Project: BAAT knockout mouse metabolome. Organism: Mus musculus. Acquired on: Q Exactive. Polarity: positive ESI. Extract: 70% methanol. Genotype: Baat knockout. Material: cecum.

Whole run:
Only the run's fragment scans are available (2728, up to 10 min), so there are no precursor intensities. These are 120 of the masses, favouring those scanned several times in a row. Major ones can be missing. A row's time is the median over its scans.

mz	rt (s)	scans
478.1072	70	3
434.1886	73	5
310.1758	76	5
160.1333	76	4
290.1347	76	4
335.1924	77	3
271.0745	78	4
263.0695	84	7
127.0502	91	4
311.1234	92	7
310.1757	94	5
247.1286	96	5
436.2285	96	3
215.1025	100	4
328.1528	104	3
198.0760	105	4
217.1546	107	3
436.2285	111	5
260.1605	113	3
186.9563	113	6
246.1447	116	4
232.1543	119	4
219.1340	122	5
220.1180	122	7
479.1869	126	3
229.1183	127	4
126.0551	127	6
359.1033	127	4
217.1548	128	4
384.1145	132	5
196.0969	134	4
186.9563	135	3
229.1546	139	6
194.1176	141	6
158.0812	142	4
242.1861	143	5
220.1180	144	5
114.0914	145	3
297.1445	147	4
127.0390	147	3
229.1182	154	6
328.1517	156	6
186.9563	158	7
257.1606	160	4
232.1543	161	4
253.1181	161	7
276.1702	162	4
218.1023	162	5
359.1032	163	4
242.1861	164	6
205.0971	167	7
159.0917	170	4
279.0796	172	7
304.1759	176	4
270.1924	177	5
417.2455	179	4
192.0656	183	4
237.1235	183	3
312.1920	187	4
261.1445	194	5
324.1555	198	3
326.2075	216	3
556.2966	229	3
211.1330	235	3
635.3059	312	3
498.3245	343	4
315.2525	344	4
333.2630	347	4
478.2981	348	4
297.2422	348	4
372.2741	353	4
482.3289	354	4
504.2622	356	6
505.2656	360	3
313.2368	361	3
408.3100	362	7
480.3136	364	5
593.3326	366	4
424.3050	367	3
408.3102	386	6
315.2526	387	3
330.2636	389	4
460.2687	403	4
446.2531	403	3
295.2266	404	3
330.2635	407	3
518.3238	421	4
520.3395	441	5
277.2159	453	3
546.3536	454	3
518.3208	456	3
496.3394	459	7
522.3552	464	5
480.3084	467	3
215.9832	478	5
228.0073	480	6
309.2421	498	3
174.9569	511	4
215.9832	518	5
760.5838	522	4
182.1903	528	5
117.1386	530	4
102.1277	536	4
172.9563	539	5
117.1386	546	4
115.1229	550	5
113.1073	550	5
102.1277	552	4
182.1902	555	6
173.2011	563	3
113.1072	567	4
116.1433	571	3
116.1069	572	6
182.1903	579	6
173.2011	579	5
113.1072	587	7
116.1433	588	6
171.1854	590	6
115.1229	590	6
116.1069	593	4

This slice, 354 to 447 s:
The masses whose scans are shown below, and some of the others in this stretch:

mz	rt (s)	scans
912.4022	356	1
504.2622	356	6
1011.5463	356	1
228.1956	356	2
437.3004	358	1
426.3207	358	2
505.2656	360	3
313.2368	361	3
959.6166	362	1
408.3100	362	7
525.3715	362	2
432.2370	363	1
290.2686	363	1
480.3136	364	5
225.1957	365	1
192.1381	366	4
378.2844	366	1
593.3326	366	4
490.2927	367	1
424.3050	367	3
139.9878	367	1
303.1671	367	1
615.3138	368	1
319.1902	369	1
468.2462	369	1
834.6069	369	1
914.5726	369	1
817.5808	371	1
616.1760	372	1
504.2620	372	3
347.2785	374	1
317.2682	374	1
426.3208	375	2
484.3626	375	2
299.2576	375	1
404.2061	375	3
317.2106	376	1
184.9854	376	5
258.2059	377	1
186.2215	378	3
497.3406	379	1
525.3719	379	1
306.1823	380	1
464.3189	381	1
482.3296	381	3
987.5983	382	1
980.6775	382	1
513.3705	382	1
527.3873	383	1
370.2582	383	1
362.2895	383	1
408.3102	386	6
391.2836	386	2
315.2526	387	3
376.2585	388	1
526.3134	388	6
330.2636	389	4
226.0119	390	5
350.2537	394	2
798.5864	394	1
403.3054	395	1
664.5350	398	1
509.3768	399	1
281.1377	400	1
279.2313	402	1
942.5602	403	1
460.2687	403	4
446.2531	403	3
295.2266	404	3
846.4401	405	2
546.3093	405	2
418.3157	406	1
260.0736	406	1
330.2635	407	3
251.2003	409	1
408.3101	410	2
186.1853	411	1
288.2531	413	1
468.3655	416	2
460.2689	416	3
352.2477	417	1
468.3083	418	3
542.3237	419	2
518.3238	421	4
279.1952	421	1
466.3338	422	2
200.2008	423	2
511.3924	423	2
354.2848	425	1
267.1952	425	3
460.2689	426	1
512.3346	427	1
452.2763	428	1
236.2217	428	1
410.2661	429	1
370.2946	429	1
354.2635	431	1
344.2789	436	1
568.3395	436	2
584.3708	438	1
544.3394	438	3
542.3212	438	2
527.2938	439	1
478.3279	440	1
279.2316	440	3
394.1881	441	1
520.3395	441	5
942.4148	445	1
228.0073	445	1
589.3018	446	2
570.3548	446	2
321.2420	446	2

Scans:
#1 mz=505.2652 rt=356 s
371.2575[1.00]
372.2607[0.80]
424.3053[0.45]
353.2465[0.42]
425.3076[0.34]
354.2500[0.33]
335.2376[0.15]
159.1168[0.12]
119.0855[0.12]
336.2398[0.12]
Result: The ion is C24H42NO8S+. The selected precursor is its M+1 isotope peak.

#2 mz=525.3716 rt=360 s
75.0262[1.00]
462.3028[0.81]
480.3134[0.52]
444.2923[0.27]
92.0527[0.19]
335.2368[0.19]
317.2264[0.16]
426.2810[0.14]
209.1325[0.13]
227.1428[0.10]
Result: Mass differences fit C2H7N to 480.3134. Candidate ion formulas, none certain: C29H53N2O4S+ 0.62. If C29H53N2O4S+: assigned product ions: 480.3134 C27H46NO4S+, 462.3028 C27H44NO3S+, 444.2923 C27H42NO2S+, 426.2810 C27H40NOS+, 335.2368 C16H35N2O3S+, 317.2264 C16H33N2O2S+, 227.1428 C16H19O+, 92.0527 C3H10NS+, 75.0262 C3H7S+. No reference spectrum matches.

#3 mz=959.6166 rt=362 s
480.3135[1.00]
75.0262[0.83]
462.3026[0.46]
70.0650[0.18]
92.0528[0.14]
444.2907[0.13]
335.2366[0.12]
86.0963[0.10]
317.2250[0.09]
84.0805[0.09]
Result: Best ion formula, uncertain: C54H91N2O8S2+.
Peak assignments: 70.0650: C4H8N+ | 75.0262: C3H7S+ | 84.0805: C5H10N+ | 86.0963: C5H12N+ | 92.0528: C3H10NS+ | 444.2907: C30H38NO2+ | 462.3026: C27H44NO3S+ | 480.3135: C27H46NO4S+

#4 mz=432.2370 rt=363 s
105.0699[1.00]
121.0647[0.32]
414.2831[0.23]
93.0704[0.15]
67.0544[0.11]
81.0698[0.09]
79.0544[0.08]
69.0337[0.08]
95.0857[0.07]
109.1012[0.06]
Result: Best ion formula, uncertain: C24H34NO6+.
Peak assignments: 67.0544: C5H7+ | 69.0337: C4H5O+ | 79.0544: C6H7+ | 81.0698: C6H9+ | 93.0704: C7H9+ | 95.0857: C7H11+ | 105.0699: C8H9+ | 109.1012: C8H13+ | 121.0647: C8H9O+

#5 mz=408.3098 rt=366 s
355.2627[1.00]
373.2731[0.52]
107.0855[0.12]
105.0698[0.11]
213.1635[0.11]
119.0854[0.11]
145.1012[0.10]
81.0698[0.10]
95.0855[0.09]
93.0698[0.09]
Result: The ion is C24H42NO4+. Class: Steroids and steroid derivatives.
Peak assignments: 81.0698: C6H9+ | 93.0698: C7H9+ | 95.0855: C7H11+ | 105.0698: C8H9+ | 107.0855: C8H11+ | 119.0854: C9H11+ | 145.1012: C11H13+ | 213.1635: C16H21+ | 355.2627: C24H35O2+ | 373.2731: C24H37O3+

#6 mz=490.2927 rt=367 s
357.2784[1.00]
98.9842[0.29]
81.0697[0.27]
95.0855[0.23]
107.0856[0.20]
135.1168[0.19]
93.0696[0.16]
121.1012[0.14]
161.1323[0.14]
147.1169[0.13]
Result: Best ion formula, uncertain: C24H45NO7P+.
Peak assignments: 81.0697: C6H9+ | 93.0696: C7H9+ | 95.0855: C7H11+ | 98.9842: H4O4P+ | 107.0856: C8H11+ | 121.1012: C9H13+ | 135.1168: C10H15+ | 147.1169: C11H15+ | 161.1323: C12H17+

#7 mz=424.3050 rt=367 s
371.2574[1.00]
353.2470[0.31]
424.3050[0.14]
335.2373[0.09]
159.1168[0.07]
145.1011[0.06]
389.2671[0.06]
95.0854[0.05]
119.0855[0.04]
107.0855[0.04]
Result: [M+NH4]+ of 3-Dehydrocholic acid (C24H38O5); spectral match. C12C(O)CC3CC(=O)CCC3(C)C1CC(O)C1(C)C(C(C)CCC(=O)O)CCC21. (Steroids and steroid derivatives).
Peak assignments: 95.0854: C7H11+ | 107.0855: C8H11+ | 119.0855: C9H11+ | 145.1011: C11H13+ | 159.1168: C12H15+ | 335.2373: C24H31O+ | 353.2470: C24H33O2+ | 371.2574: C24H35O3+ | 424.3050: C24H42NO5+ (precursor)

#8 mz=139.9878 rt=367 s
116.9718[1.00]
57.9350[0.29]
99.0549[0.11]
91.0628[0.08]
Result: Likely inorganic or metal-containing ion.

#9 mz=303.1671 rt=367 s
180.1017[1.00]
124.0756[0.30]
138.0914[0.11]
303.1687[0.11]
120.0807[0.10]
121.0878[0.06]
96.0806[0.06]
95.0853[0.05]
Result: Low-mass fragments fit 138.0914 C8H12NO+, 124.0756 C7H10NO+, 120.0807 C8H10N+, 96.0806 C6H10N+. No formula scored well. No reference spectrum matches.

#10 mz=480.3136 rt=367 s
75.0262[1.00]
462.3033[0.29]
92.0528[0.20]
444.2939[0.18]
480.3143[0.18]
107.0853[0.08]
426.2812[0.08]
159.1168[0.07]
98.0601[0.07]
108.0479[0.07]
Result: The ion is C27H46NO4S+. Class: Steroids and steroid derivatives.
Peak assignments: 75.0262: C3H7S+ | 92.0528: C3H10NS+ | 98.0601: C5H8NO+ | 107.0853: C8H11+ | 108.0479: C3H10NOS+ | 159.1168: C12H15+ | 426.2812: C27H40NOS+ | 444.2939: C27H42NO2S+ | 462.3033: C27H44NO3S+ | 480.3143: C27H46NO4S+ (precursor)

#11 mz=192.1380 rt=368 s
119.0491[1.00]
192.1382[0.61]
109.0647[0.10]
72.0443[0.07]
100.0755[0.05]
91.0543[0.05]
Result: [M+H]+ of DEET (C12H17NO); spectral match. CCN(CC)C(=O)c1cccc(C)c1. Compound class: Benzenoids / Benzene and substituted derivatives.
Peak assignments: 72.0443: C3H6NO+ | 91.0543: C7H7+ | 100.0755: C5H10NO+ | 109.0647: C7H9O+ | 119.0491: C8H7O+ | 192.1382: C12H18NO+ (precursor)

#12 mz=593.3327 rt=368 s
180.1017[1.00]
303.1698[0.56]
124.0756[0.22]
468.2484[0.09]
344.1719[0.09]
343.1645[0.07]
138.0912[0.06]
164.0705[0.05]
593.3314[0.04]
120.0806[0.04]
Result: [M+H]+ of C33H44N4O6, probably Urobilinogen, CCC1=C(C)C(Cc2[nH]c(Cc3[nH]c(CC4NC(=O)C(C)=C4CC)c(C)c3CCC(=O)O)c(CCC(=O)O)c2C)NC1=O. Class: Tetrapyrroles and derivatives.
Possible structures for C33H44N4O6 [M+H]+ (probability): Urobilinogen, CCC1=C(C)C(Cc2[nH]c(Cc3[nH]c(CC4NC(=O)C(C)=C4CC)c(C)c3CCC(=O)O)c(CCC(=O)O)c2C)NC1=O 71% | CCC1=C(C)C(Cc2[nH]c(Cc3[nH]c(CC4NC(=O)C(CC)=C4C)c(C)c3CCC(=O)O)c(CCC(=O)O)c2C)NC1=O 6% | not listed 23%
Peak assignments: 120.0806: C8H10N+ | 124.0756: C7H10NO+ | 138.0912: C8H12NO+ | 164.0705: C9H10NO2+ | 180.1017: C10H14NO2+ | 303.1698: C17H23N2O3+ | 343.1645: C19H23N2O4+ | 468.2484: C26H34N3O5+ | 593.3314: C33H45N4O6+ (precursor)

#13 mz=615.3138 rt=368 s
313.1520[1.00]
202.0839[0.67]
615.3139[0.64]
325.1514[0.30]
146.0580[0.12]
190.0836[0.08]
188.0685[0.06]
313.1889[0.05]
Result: Comes out with scan 12, and the two masses fit one molecule, C33H44N4O6, as [M+H]+ there and [M+Na]+ here. [M+Na]+ of C33H44N4O6, probably Urobilinogen, CCC1=C(C)C(Cc2[nH]c(Cc3[nH]c(CC4NC(=O)C(C)=C4CC)c(C)c3CCC(=O)O)c(CCC(=O)O)c2C)NC1=O. Class: Tetrapyrroles and derivatives.
Possible structures for C33H44N4O6 [M+Na]+ (probability): Urobilinogen, CCC1=C(C)C(Cc2[nH]c(Cc3[nH]c(CC4NC(=O)C(C)=C4CC)c(C)c3CCC(=O)O)c(CCC(=O)O)c2C)NC1=O 73% | CCC1=C(C)C(Cc2[nH]c(Cc3[nH]c(CC4NC(=O)C(CC)=C4C)c(C)c3CCC(=O)O)c(CCC(=O)O)c2C)NC1=O 8% | not listed 19%
Peak assignments: 146.0580: C7H9NNaO+ | 188.0685: C9H11NNaO2+ | 190.0836: C9H13NNaO2+ | 202.0839: C10H13NNaO2+ | 313.1520: C16H22N2NaO3+ | 313.1889: C17H26N2NaO2+ | 615.3139: C33H44N4NaO6+ (precursor)

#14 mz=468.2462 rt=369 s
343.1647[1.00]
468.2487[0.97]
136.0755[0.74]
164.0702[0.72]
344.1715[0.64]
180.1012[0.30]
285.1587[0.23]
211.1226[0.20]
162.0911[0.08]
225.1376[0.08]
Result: Low-mass fragments fit 136.0755 C8H10NO+. Candidate ion formulas, none certain: C24H35N3NaO5+ 0.16. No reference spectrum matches.

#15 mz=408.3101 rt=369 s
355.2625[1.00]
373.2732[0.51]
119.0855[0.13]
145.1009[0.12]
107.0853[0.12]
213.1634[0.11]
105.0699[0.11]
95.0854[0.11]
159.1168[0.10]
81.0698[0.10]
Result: The ion is C24H42NO4+. Class: Steroids and steroid derivatives.
Peak assignments: 81.0698: C6H9+ | 95.0854: C7H11+ | 105.0699: C8H9+ | 107.0853: C8H11+ | 119.0855: C9H11+ | 145.1009: C11H13+ | 159.1168: C12H15+ | 213.1634: C16H21+ | 355.2625: C24H35O2+ | 373.2732: C24H37O3+

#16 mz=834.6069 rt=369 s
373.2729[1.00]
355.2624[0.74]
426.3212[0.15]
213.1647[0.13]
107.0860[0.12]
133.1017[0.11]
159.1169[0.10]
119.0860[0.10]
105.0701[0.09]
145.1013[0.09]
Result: Tentatively cholic acid, CC(CCC(=O)O)C1CCC2C3C(O)CC4CC(O)CCC4(C)C3CC(O)C12C (C24H40O5, [2M+NH4]+). Class: Steroids and steroid derivatives. This ion alone may not settle the call.
Peak assignments: 105.0701: C8H9+ | 107.0860: C8H11+ | 119.0860: C9H11+ | 133.1017: C10H13+ | 145.1013: C11H13+ | 159.1169: C12H15+ | 355.2624: C24H35O2+ | 373.2729: C24H37O3+ | 426.3212: C24H44NO5+

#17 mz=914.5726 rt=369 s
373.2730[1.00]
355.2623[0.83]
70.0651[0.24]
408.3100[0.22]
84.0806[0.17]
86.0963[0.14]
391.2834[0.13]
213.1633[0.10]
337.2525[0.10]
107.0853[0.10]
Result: Low-mass fragments fit 107.0853 C8H11+, 86.0963 C5H12N+, 84.0806 C5H10N+, 70.0651 C4H8N+. No formula scored well. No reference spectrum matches.

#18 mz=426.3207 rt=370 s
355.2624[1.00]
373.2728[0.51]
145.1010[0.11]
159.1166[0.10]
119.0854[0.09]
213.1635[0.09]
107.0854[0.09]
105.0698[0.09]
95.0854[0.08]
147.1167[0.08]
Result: Level 2: cholic acid | C24H40O5 | [M+NH4]+ | CC(CCC(=O)O)C1CCC2C3C(O)CC4CC(O)CCC4(C)C3CC(O)C12C. (Lipids and lipid-like molecules > Steroids and steroid derivatives).
Peak assignments: 95.0854: C7H11+ | 105.0698: C8H9+ | 107.0854: C8H11+ | 119.0854: C9H11+ | 145.1010: C11H13+ | 147.1167: C11H15+ | 159.1166: C12H15+ | 213.1635: C16H21+ | 355.2624: C24H35O2+ | 373.2728: C24H37O3+

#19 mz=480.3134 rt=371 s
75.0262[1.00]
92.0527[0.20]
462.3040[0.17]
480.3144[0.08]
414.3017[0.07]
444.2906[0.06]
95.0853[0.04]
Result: Ion C27H46NO4S+, likely [M+H]+ of C27H45NO4S; structure open. Class: Steroids and steroid derivatives.
Possible structures for C27H45NO4S [M+H]+ (probability): CSCCNC(=O)CCC(C)C1CCC2C3C(=O)C(O)C4CC(O)CCC4(C)C3CCC12C (in silico) 17% | CSCCNC(=O)CCC(C)C1CCC2C3C(O)CC4CC(O)CCC4(C)C3CC(=O)C12C (in silico) 7% | not listed 76%
Peak assignments: 75.0262: C3H7S+ | 92.0527: C3H10NS+ | 95.0853: C7H11+ | 462.3040: C27H44NO3S+ | 480.3144: C27H46NO4S+ (precursor)

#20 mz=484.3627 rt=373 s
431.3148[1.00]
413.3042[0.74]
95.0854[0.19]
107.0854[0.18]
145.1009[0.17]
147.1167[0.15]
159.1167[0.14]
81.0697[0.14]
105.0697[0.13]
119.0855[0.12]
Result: Ion C27H50NO6+, likely [M+NH4]+ of C27H46O6; structure open. Class: Steroids and steroid derivatives.
Possible structures for C27H46O6 [M+NH4]+ (probability): CC(CCC(O)C(C)C(=O)O)C1CCC2C3C(O)CC4CC(O)CCC4(C)C3CC(O)C12C 16% | CC(CCCC(CO)C(=O)O)C1CCC2C3C(O)CC4CC(O)CCC4(C)C3CC(O)C12C 15% | CC(CC(O)CC(C)C1CCC2C3C(O)CC4CC(O)CCC4(C)C3CC(O)C12C)C(=O)O 9% | CC(CCCC(C)C1CCC2C3C(O)C(O)C4CC(O)CCC4(C)C3CC(O)C12C)C(=O)O 4% | CC(CCC(O)C(C)C1CCC2C3C(O)CC4CC(O)CCC4(C)C3CC(O)C12C)C(=O)O 3% | not listed 53%
Peak assignments: 81.0697: C6H9+ | 95.0854: C7H11+ | 105.0697: C8H9+ | 107.0854: C8H11+ | 119.0855: C9H11+ | 145.1009: C11H13+ | 147.1167: C11H15+ | 159.1167: C12H15+ | 413.3042: C27H41O3+ | 431.3148: C27H43O4+

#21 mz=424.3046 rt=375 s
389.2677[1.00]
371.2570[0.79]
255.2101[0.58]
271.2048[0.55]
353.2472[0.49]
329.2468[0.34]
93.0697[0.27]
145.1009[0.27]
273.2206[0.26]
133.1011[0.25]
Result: Best ion formula, uncertain: C24H42NO5+.
Peak assignments: 93.0697: C7H9+ | 133.1011: C10H13+ | 145.1009: C11H13+ | 273.2206: C19H29O+ | 329.2468: C22H33O2+ | 353.2472: C24H33O2+ | 371.2570: C24H35O3+ | 389.2677: C24H37O4+

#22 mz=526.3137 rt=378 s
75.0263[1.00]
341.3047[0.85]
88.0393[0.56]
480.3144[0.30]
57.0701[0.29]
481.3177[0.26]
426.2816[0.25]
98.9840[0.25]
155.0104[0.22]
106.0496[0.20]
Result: The ion is C24H49NO9P+. Class: Glycerophospholipids.
Peak assignments: 57.0701: C4H9+ | 88.0393: C3H6NO2+ | 98.9840: H4O4P+ | 106.0496: C3H8NO3+ | 155.0104: C3H8O5P+ | 341.3047: C21H41O3+

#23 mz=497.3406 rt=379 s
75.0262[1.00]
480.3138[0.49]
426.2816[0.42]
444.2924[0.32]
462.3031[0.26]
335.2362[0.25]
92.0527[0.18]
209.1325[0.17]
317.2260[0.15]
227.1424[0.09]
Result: [M+NH4]+ of C27H45NO4S, probably CSCCNC(=O)CCC(C)C1CCC2C3C(=O)CC4CC(O)CCC4(C)C3CC(O)C12C. Class: Steroids and steroid derivatives.
Possible structures for C27H45NO4S [M+NH4]+ (probability): CSCCNC(=O)CCC(C)C1CCC2C3C(=O)CC4CC(O)CCC4(C)C3CC(O)C12C 75% | not listed 25%
Peak assignments: 75.0262: C3H7S+ | 92.0527: C3H10NS+ | 227.1424: C16H19O+ | 426.2816: C27H40NOS+ | 444.2924: C27H42NO2S+ | 462.3031: C27H44NO3S+ | 480.3138: C27H46NO4S+

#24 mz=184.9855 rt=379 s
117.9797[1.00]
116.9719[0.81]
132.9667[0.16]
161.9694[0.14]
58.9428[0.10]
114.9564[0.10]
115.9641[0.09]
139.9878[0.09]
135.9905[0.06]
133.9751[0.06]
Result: Likely inorganic or metal-containing ion.

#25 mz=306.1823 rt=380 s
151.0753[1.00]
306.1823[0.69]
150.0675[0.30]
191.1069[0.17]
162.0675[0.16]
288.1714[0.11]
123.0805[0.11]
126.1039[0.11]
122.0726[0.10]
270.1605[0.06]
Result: Mass differences fit H2O to 288.1714. Low-mass fragments fit 123.0805 C8H11O+. Candidate ion formulas, none certain: C16H24N3O3+ 0.33; C14H29NO4P+ 0.11. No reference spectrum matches.

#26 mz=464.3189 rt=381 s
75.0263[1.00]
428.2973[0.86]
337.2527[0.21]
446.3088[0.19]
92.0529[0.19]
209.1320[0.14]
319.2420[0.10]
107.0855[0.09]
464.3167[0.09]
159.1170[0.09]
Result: Best ion formula, uncertain: C27H46NO3S+. Class: Steroids and steroid derivatives.
Peak assignments: 75.0263: C3H7S+ | 92.0529: C3H10NS+ | 107.0855: C8H11+ | 159.1170: C12H15+ | 209.1320: C16H17+ | 319.2420: C24H31+ | 337.2527: C24H33O+ | 428.2973: C27H42NOS+ | 446.3088: C27H44NO2S+ | 464.3167: C27H46NO3S+ (precursor)

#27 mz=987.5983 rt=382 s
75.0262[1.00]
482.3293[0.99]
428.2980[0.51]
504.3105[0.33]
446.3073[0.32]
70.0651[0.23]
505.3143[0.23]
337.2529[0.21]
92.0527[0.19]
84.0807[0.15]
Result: Low-mass fragments fit 84.0807 C5H10N+, 70.0651 C4H8N+. No formula scored well. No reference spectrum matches.

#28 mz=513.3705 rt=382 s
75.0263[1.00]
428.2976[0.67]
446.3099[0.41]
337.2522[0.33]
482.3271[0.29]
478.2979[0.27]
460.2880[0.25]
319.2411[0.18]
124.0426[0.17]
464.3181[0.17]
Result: Best ion formula, uncertain: C28H53N2O4S+.
Peak assignments: 75.0263: C3H7S+ | 124.0426: C3H10NO2S+ | 319.2411: C16H35N2O2S+ | 337.2522: C16H37N2O3S+ | 428.2976: C27H42NOS+ | 446.3099: C27H44NO2S+ | 464.3181: C27H46NO3S+

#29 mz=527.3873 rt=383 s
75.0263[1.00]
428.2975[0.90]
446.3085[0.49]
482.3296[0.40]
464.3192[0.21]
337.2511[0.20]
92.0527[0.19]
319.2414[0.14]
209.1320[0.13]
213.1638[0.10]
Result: Ion C29H55N2O4S+, likely [M+NH4]+ of C29H51NO4S; structure open. Class: Steroids and steroid derivatives.
Peak assignments: 75.0263: C3H7S+ | 92.0527: C3H10NS+ | 213.1638: C16H21+ | 319.2414: C16H35N2O2S+ | 337.2511: C16H37N2O3S+ | 428.2975: C27H42NOS+ | 446.3085: C27H44NO2S+ | 464.3192: C27H46NO3S+ | 482.3296: C27H48NO4S+

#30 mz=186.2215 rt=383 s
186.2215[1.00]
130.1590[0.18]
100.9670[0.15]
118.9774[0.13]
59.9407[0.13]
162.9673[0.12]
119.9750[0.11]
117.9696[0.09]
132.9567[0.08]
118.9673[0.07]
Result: The ion is C12H28N+.

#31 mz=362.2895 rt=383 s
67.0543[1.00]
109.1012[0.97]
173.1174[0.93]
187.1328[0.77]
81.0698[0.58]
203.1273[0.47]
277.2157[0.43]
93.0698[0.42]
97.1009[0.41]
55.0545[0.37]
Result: Ion C19H40NO5+, likely [M+NH4]+ of C19H36O5; structure open. Class: Fatty Acyls.
Peak assignments: 55.0545: C4H7+ | 67.0543: C5H7+ | 81.0698: C6H9+ | 93.0698: C7H9+ | 97.1009: C7H13+ | 109.1012: C8H13+ | 173.1174: C9H17O3+ | 187.1328: C10H19O3+ | 203.1273: C10H19O4+ | 277.2157: C18H29O2+

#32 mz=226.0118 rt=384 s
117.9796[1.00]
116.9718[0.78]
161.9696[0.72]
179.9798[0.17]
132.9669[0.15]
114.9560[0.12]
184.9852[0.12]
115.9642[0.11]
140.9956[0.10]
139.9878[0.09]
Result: Likely inorganic or metal-containing ion.

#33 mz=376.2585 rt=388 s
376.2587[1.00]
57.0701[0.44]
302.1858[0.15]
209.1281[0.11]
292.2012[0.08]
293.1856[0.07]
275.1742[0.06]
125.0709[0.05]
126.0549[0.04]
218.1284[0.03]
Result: [M+H]+ of C21H33N3O3, probably CC(C)(C)C(=O)Nc1cc(NC(=O)C(C)(C)C)cc(NC(=O)C(C)(C)C)c1. Class: Benzene and substituted derivatives.
Possible structures for C21H33N3O3 [M+H]+ (probability): CC(C)(C)C(=O)Nc1cc(NC(=O)C(C)(C)C)cc(NC(=O)C(C)(C)C)c1 75% | not listed 25%
Peak assignments: 57.0701: C4H9+ | 125.0709: C6H9N2O+ | 126.0549: C6H8NO2+ | 209.1281: C11H17N2O2+ | 218.1284: C12H16N3O+ | 275.1742: C16H23N2O2+ | 292.2012: C16H26N3O2+ | 293.1856: C16H25N2O3+ | 302.1858: C17H24N3O2+ | 376.2587: C21H34N3O3+ (precursor)

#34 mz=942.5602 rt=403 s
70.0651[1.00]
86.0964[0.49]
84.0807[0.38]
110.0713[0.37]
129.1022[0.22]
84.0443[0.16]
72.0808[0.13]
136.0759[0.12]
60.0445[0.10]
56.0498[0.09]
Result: Low-mass fragments fit 136.0759 C8H10NO+, 129.1022 C6H13N2O+, 110.0713 C5H8N3+, 86.0964 C5H12N+, 84.0807 C5H10N+, 84.0443 C4H6NO+, 72.0808 C4H10N+, 70.0651 C4H8N+, 60.0445 C2H6NO+, 56.0498 C3H6N+. No formula scored well. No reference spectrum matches.

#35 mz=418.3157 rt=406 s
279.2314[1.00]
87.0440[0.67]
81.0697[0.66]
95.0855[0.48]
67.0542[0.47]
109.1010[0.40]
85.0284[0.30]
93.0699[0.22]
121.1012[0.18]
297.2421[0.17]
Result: Low-mass fragments fit 121.1012 C9H13+, 109.1010 C8H13+, 95.0855 C7H11+, 93.0699 C7H9+, 87.0440 C4H7O2+, 85.0284 C4H5O2+, 81.0697 C6H9+, 67.0542 C5H7+. Candidate ion formulas, none certain: C22H44NO6+ 0.45. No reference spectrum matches.

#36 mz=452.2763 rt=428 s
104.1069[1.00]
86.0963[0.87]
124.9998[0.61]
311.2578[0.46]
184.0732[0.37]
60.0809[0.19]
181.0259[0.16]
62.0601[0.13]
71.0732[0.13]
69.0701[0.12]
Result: The ion is C21H43NO7P+. Class: Glycerophospholipids.
Peak assignments: 60.0809: C3H10N+ | 62.0601: C2H8NO+ | 69.0701: C5H9+ | 86.0963: C5H12N+ | 104.1069: C5H14NO+ | 124.9998: C2H6O4P+ | 181.0259: C5H10O5P+ | 184.0732: C5H15NO4P+ | 311.2578: C19H35O3+

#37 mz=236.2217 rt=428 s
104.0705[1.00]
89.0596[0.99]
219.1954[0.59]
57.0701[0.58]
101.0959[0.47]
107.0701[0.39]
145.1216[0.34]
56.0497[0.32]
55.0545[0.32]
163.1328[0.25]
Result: The ion is C12H30NO3+. Class: Organooxygen compounds.
Peak assignments: 55.0545: C4H7+ | 57.0701: C4H9+ | 101.0959: C6H13O+ | 107.0701: C4H11O3+ | 163.1328: C8H19O3+ | 219.1954: C12H27O3+

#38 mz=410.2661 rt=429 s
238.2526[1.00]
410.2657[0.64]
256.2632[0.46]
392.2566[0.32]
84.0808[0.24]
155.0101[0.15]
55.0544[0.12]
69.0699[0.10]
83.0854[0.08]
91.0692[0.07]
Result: Lipid LPE O-14:1 (C19H40NO6P, [M+H]+); chains and positions are not fixed.
Peak assignments: 55.0544: C4H7+ | 69.0699: C5H9+ | 83.0854: C6H11+ | 84.0808: C5H10N+ | 155.0101: C3H8O5P+ | 238.2526: C16H32N+ | 256.2632: C16H34NO+ | 392.2566: C19H39NO5P+ | 410.2657: C19H41NO6P+ (precursor)

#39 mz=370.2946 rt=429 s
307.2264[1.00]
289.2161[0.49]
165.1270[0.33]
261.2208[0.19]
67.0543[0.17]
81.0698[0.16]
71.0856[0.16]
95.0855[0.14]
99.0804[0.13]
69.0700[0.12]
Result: The ion is C21H40NO4+.
Peak assignments: 67.0543: C5H7+ | 69.0700: C5H9+ | 71.0856: C5H11+ | 81.0698: C6H9+ | 95.0855: C7H11+ | 99.0804: C6H11O+ | 165.1270: C11H17O+ | 261.2208: C18H29O+ | 289.2161: C19H29O2+ | 307.2264: C19H31O3+

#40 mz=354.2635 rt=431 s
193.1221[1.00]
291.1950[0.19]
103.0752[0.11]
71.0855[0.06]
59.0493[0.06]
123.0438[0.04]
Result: The ion is C20H36NO4+.
Peak assignments: 59.0493: C3H7O+ | 71.0855: C5H11+ | 103.0752: C5H11O2+ | 123.0438: C7H7O2+ | 193.1221: C12H17O2+ | 291.1950: C18H27O3+

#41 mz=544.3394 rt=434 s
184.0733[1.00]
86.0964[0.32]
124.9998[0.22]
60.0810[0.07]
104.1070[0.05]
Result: lysophosphatidylcholine; LPC 20:4; C28H50NO7P; [M+H]+. The chain is known only by its carbons and double bonds.
Peak assignments: 60.0810: C3H10N+ | 86.0964: C5H12N+ | 104.1070: C5H14NO+ | 124.9998: C2H6O4P+ | 184.0733: C5H15NO4P+

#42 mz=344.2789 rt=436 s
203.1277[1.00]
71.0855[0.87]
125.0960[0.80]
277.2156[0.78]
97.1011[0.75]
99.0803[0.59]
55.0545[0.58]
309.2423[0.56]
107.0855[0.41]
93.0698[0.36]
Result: The ion is C19H38NO4+. Class: Fatty Acyls.
Peak assignments: 55.0545: C4H7+ | 71.0855: C5H11+ | 93.0698: C7H9+ | 97.1011: C7H13+ | 99.0803: C6H11O+ | 107.0855: C8H11+ | 125.0960: C8H13O+ | 203.1277: C10H19O4+ | 277.2156: C18H29O2+ | 309.2423: C19H33O3+

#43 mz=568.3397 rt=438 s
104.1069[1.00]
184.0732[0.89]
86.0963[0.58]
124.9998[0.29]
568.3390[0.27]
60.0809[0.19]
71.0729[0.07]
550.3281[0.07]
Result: Fragments are those of a lysophosphatidylcholine. Mass fits LPC 22:6, C30H50NO7P, as [M+H]+. Double-bond position and branching are not determined.
Peak assignments: 60.0809: C3H10N+ | 86.0963: C5H12N+ | 104.1069: C5H14NO+ | 124.9998: C2H6O4P+ | 184.0732: C5H15NO4P+ | 550.3281: C30H49NO6P+ | 568.3390: C30H51NO7P+ (precursor)

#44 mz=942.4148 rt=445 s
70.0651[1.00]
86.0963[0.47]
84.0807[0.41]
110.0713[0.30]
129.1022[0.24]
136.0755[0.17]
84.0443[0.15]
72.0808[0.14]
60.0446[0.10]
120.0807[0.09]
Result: Low-mass fragments fit 136.0755 C8H10NO+, 129.1022 C6H13N2O+, 120.0807 C8H10N+, 110.0713 C5H8N3+, 86.0963 C5H12N+, 84.0807 C5H10N+, 84.0443 C4H6NO+, 72.0808 C4H10N+, 70.0651 C4H8N+, 60.0446 C2H6NO+. No formula scored well. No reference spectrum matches.

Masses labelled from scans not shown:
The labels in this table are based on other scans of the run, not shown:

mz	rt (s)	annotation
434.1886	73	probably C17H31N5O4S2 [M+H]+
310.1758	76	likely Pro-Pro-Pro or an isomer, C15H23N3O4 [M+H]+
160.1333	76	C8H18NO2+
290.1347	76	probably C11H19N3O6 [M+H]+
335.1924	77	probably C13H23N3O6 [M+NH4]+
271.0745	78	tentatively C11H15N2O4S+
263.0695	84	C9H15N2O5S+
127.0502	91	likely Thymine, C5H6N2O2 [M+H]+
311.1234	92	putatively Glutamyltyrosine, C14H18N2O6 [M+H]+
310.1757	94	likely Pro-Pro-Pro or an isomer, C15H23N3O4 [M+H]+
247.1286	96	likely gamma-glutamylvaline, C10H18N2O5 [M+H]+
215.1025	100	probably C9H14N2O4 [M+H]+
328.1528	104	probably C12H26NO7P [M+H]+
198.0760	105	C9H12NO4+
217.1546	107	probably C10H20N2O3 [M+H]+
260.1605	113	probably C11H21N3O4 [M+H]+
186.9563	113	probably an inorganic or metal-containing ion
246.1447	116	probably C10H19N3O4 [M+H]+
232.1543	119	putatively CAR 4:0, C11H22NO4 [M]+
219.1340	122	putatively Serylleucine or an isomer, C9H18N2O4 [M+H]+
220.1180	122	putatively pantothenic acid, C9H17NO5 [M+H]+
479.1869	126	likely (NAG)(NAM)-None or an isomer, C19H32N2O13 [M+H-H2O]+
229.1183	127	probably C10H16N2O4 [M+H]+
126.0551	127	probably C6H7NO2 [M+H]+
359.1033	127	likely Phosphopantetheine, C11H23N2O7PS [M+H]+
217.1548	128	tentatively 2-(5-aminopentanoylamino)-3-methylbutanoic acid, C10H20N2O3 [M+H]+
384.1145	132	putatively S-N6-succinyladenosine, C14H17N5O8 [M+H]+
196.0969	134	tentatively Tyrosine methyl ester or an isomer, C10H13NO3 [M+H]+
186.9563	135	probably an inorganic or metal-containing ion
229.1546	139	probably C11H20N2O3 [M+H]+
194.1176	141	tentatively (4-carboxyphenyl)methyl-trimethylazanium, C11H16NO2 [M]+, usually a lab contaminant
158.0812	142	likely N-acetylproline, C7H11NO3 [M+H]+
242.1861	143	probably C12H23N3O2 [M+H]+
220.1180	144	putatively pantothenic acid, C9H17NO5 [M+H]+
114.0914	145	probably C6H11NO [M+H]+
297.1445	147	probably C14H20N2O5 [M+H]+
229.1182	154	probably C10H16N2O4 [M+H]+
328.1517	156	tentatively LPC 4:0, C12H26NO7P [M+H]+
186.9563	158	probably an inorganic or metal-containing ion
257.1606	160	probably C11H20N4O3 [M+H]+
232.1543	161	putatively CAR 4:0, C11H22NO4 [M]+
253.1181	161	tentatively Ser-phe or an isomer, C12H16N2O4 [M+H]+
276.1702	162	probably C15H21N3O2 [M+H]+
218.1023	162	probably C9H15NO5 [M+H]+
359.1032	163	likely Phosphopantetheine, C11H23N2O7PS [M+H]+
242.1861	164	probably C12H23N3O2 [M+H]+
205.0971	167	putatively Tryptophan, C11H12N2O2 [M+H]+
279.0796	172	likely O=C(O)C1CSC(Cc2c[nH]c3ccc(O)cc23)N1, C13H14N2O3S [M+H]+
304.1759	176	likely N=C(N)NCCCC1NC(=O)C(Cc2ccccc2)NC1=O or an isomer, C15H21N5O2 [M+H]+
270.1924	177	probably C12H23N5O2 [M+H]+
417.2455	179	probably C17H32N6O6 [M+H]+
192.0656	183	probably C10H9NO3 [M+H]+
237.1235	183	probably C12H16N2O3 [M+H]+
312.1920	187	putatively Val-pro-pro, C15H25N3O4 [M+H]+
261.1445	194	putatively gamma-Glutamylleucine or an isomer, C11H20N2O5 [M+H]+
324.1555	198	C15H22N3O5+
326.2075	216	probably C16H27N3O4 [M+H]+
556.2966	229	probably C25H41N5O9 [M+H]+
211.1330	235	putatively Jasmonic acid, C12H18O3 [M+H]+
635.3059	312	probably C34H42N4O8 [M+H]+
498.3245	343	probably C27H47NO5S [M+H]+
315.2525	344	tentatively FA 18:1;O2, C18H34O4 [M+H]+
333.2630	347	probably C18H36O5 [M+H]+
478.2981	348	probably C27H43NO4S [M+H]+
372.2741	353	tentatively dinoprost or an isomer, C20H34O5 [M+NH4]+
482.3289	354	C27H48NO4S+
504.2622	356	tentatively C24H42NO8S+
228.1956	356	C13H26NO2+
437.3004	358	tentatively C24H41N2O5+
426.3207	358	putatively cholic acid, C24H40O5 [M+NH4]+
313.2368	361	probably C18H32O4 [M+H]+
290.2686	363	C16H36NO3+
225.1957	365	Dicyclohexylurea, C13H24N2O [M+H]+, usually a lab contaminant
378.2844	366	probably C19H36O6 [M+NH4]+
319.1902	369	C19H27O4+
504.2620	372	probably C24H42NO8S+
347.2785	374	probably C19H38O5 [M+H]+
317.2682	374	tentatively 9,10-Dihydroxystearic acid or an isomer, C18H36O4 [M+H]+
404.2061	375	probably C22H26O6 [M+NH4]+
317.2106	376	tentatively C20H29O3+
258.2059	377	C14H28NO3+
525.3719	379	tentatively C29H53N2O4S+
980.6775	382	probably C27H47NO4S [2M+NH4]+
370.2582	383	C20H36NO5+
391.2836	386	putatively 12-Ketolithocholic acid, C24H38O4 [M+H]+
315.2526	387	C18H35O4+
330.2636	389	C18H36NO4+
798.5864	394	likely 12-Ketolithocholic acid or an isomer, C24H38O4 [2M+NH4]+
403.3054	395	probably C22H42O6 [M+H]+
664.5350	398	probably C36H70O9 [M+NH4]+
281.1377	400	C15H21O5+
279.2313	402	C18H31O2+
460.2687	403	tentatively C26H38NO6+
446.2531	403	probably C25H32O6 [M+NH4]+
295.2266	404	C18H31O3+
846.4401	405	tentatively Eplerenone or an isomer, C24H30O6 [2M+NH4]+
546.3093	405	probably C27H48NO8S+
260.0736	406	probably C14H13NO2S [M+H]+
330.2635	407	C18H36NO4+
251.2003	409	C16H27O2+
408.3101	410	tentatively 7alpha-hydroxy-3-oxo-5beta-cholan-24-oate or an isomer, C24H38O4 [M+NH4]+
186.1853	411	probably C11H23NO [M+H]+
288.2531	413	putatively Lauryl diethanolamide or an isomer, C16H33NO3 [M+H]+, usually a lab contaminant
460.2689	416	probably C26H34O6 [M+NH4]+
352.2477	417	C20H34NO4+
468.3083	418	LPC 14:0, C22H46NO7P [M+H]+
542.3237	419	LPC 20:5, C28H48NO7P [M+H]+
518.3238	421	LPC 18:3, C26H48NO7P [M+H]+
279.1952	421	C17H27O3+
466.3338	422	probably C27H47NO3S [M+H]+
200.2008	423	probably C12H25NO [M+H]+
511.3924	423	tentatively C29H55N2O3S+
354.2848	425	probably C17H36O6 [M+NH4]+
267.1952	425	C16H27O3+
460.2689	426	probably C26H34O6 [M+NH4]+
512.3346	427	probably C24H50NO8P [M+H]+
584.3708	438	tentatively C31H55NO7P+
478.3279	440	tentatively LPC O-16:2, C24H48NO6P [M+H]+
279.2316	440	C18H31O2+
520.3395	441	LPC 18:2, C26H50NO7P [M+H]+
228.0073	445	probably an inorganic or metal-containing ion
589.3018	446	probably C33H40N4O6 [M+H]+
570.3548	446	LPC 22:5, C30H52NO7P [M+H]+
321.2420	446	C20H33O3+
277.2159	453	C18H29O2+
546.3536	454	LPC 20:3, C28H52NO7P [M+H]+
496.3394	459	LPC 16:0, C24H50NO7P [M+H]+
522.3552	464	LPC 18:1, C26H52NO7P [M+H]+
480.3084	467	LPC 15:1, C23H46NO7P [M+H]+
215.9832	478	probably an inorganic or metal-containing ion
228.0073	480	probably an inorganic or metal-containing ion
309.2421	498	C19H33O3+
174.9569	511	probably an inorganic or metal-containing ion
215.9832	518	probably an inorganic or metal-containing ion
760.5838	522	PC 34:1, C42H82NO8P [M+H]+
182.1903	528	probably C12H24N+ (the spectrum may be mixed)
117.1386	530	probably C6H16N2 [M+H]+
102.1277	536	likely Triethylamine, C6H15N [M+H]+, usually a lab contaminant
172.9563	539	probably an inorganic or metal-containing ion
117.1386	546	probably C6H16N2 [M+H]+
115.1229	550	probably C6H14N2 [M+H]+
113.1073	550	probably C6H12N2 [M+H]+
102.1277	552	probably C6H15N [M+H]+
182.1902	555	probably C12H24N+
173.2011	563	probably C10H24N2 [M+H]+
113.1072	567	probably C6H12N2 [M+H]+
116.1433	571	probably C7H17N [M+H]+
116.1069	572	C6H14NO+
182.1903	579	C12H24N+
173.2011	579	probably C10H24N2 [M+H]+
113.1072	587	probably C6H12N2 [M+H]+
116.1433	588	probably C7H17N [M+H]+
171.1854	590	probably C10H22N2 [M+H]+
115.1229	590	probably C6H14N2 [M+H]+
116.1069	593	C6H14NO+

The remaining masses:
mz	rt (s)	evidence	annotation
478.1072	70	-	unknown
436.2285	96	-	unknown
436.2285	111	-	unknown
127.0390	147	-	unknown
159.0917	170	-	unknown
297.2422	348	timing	probably [M+H-H2O]+ of the molecule that gives 315.2525 (tentatively FA 18:1;O2)
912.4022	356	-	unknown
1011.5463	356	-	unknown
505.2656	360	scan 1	perhaps an isotope peak of C24H42NO8S+
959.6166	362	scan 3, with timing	probably [2M+H]+ of the molecule that gives 480.3136 (C27H45NO4S)
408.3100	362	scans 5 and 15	C24H42NO4+
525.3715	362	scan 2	unknown
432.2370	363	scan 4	tentatively C24H34NO6+
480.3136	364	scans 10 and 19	probably C27H45NO4S [M+H]+
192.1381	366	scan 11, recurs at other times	putatively DEET, C12H17NO [M+H]+ (perhaps background, or a peak's tail)
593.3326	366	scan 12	likely Urobilinogen, C33H44N4O6 [M+H]+
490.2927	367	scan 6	tentatively C24H45NO7P+
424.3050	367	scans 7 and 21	putatively 3-Dehydrocholic acid, C24H38O5 [M+NH4]+
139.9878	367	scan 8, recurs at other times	probably an inorganic or metal-containing ion (perhaps background, or a peak's tail)
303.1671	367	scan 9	unknown
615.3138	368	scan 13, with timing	probably [M+Na]+ of the molecule that gives 593.3326 (likely Urobilinogen)
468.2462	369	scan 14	unknown
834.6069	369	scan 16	tentatively cholic acid, C24H40O5 [2M+NH4]+
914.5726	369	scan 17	unknown
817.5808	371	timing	probably [2M+H]+ of the molecule that gives 426.3208 (putatively cholic acid)
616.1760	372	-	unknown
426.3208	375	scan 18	putatively cholic acid, C24H40O5 [M+NH4]+
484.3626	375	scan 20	probably C27H46O6 [M+NH4]+
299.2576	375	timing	probably [M+H-H2O]+ of the molecule that gives 317.2682 (tentatively 9,10-Dihydroxystearic acid or an isomer)
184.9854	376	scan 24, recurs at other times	probably an inorganic or metal-containing ion (perhaps background, or a peak's tail)
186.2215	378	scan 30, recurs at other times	probably C12H28N+ (perhaps background, or a peak's tail)
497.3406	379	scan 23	likely CSCCNC(=O)CCC(C)C1CCC2C3C(=O)CC4CC(O)CCC4(C)C3CC(O)C12C, C27H45NO4S [M+NH4]+
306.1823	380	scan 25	unknown
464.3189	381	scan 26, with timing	probably [M+H-H2O]+ of the molecule that gives 980.6775 (C27H47NO4S)
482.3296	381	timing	probably [M+H]+ of the molecule that gives 980.6775 (C27H47NO4S)
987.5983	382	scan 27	unknown
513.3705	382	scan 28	tentatively C28H53N2O4S+
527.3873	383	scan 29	probably C29H51NO4S [M+NH4]+
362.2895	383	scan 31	probably C19H36O5 [M+NH4]+
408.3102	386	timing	probably [M+NH4]+ of the molecule that gives 391.2836 (putatively 12-Ketolithocholic acid)
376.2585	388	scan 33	likely CC(C)(C)C(=O)Nc1cc(NC(=O)C(C)(C)C)cc(NC(=O)C(C)(C)C)c1, C21H33N3O3 [M+H]+, usually a lab contaminant
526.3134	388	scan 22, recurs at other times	C24H49NO9P+ (perhaps background, or a peak's tail)
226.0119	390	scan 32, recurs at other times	probably an inorganic or metal-containing ion (perhaps background, or a peak's tail)
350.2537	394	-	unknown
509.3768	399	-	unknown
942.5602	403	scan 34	unknown
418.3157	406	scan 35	unknown
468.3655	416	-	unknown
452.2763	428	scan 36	C21H43NO7P+
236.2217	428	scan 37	C12H30NO3+
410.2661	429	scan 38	LPE O-14:1, C19H40NO6P [M+H]+
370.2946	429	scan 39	C21H40NO4+
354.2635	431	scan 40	C20H36NO4+
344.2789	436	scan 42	C19H38NO4+
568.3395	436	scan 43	LPC 22:6, C30H50NO7P [M+H]+
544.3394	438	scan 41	LPC 20:4, C28H50NO7P [M+H]+
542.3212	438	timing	probably [M+Na]+ of the molecule that gives 520.3395 (LPC 18:2)
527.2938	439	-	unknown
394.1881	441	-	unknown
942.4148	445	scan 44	unknown
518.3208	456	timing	probably [M+Na]+ of the molecule that gives 496.3394 (LPC 16:0)

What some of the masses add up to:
- At 344 s, 2 masses probably come from one molecule, tentatively FA 18:1;O2 (C18H34O4): 315.2525 [M+H]+ and 297.2422 [M+H-H2O]+.
- At 364 s, 2 masses probably come from one molecule, C27H45NO4S: 480.3136 [M+H]+ and 959.6166 [2M+H]+.
- At 366 s, 2 masses probably come from one molecule, likely Urobilinogen (C33H44N4O6): 593.3326 [M+H]+ and 615.3138 [M+Na]+.
- At 374 s, 2 masses probably come from one molecule, tentatively 9,10-Dihydroxystearic acid or an isomer (C18H36O4): 317.2682 [M+H]+ and 299.2576 [M+H-H2O]+.
- At 375 s, 2 masses probably come from one molecule, putatively cholic acid (C24H40O5): 426.3208 [M+NH4]+ and 817.5808 [2M+H]+.
- At 382 s, 3 masses probably come from one molecule, C27H47NO4S: 980.6775 [2M+NH4]+, 482.3296 [M+H]+ and 464.3189 [M+H-H2O]+.
- At 386 s, 2 masses probably come from one molecule, putatively 12-Ketolithocholic acid (C24H38O4): 391.2836 [M+H]+ and 408.3102 [M+NH4]+.
- At 441 s, 2 masses probably come from one molecule, LPC 18:2 (C26H50NO7P): 520.3395 [M+H]+ and 542.3212 [M+Na]+.
- At 459 s, 2 masses probably come from one molecule, LPC 16:0 (C24H50NO7P): 496.3394 [M+H]+ and 518.3208 [M+Na]+.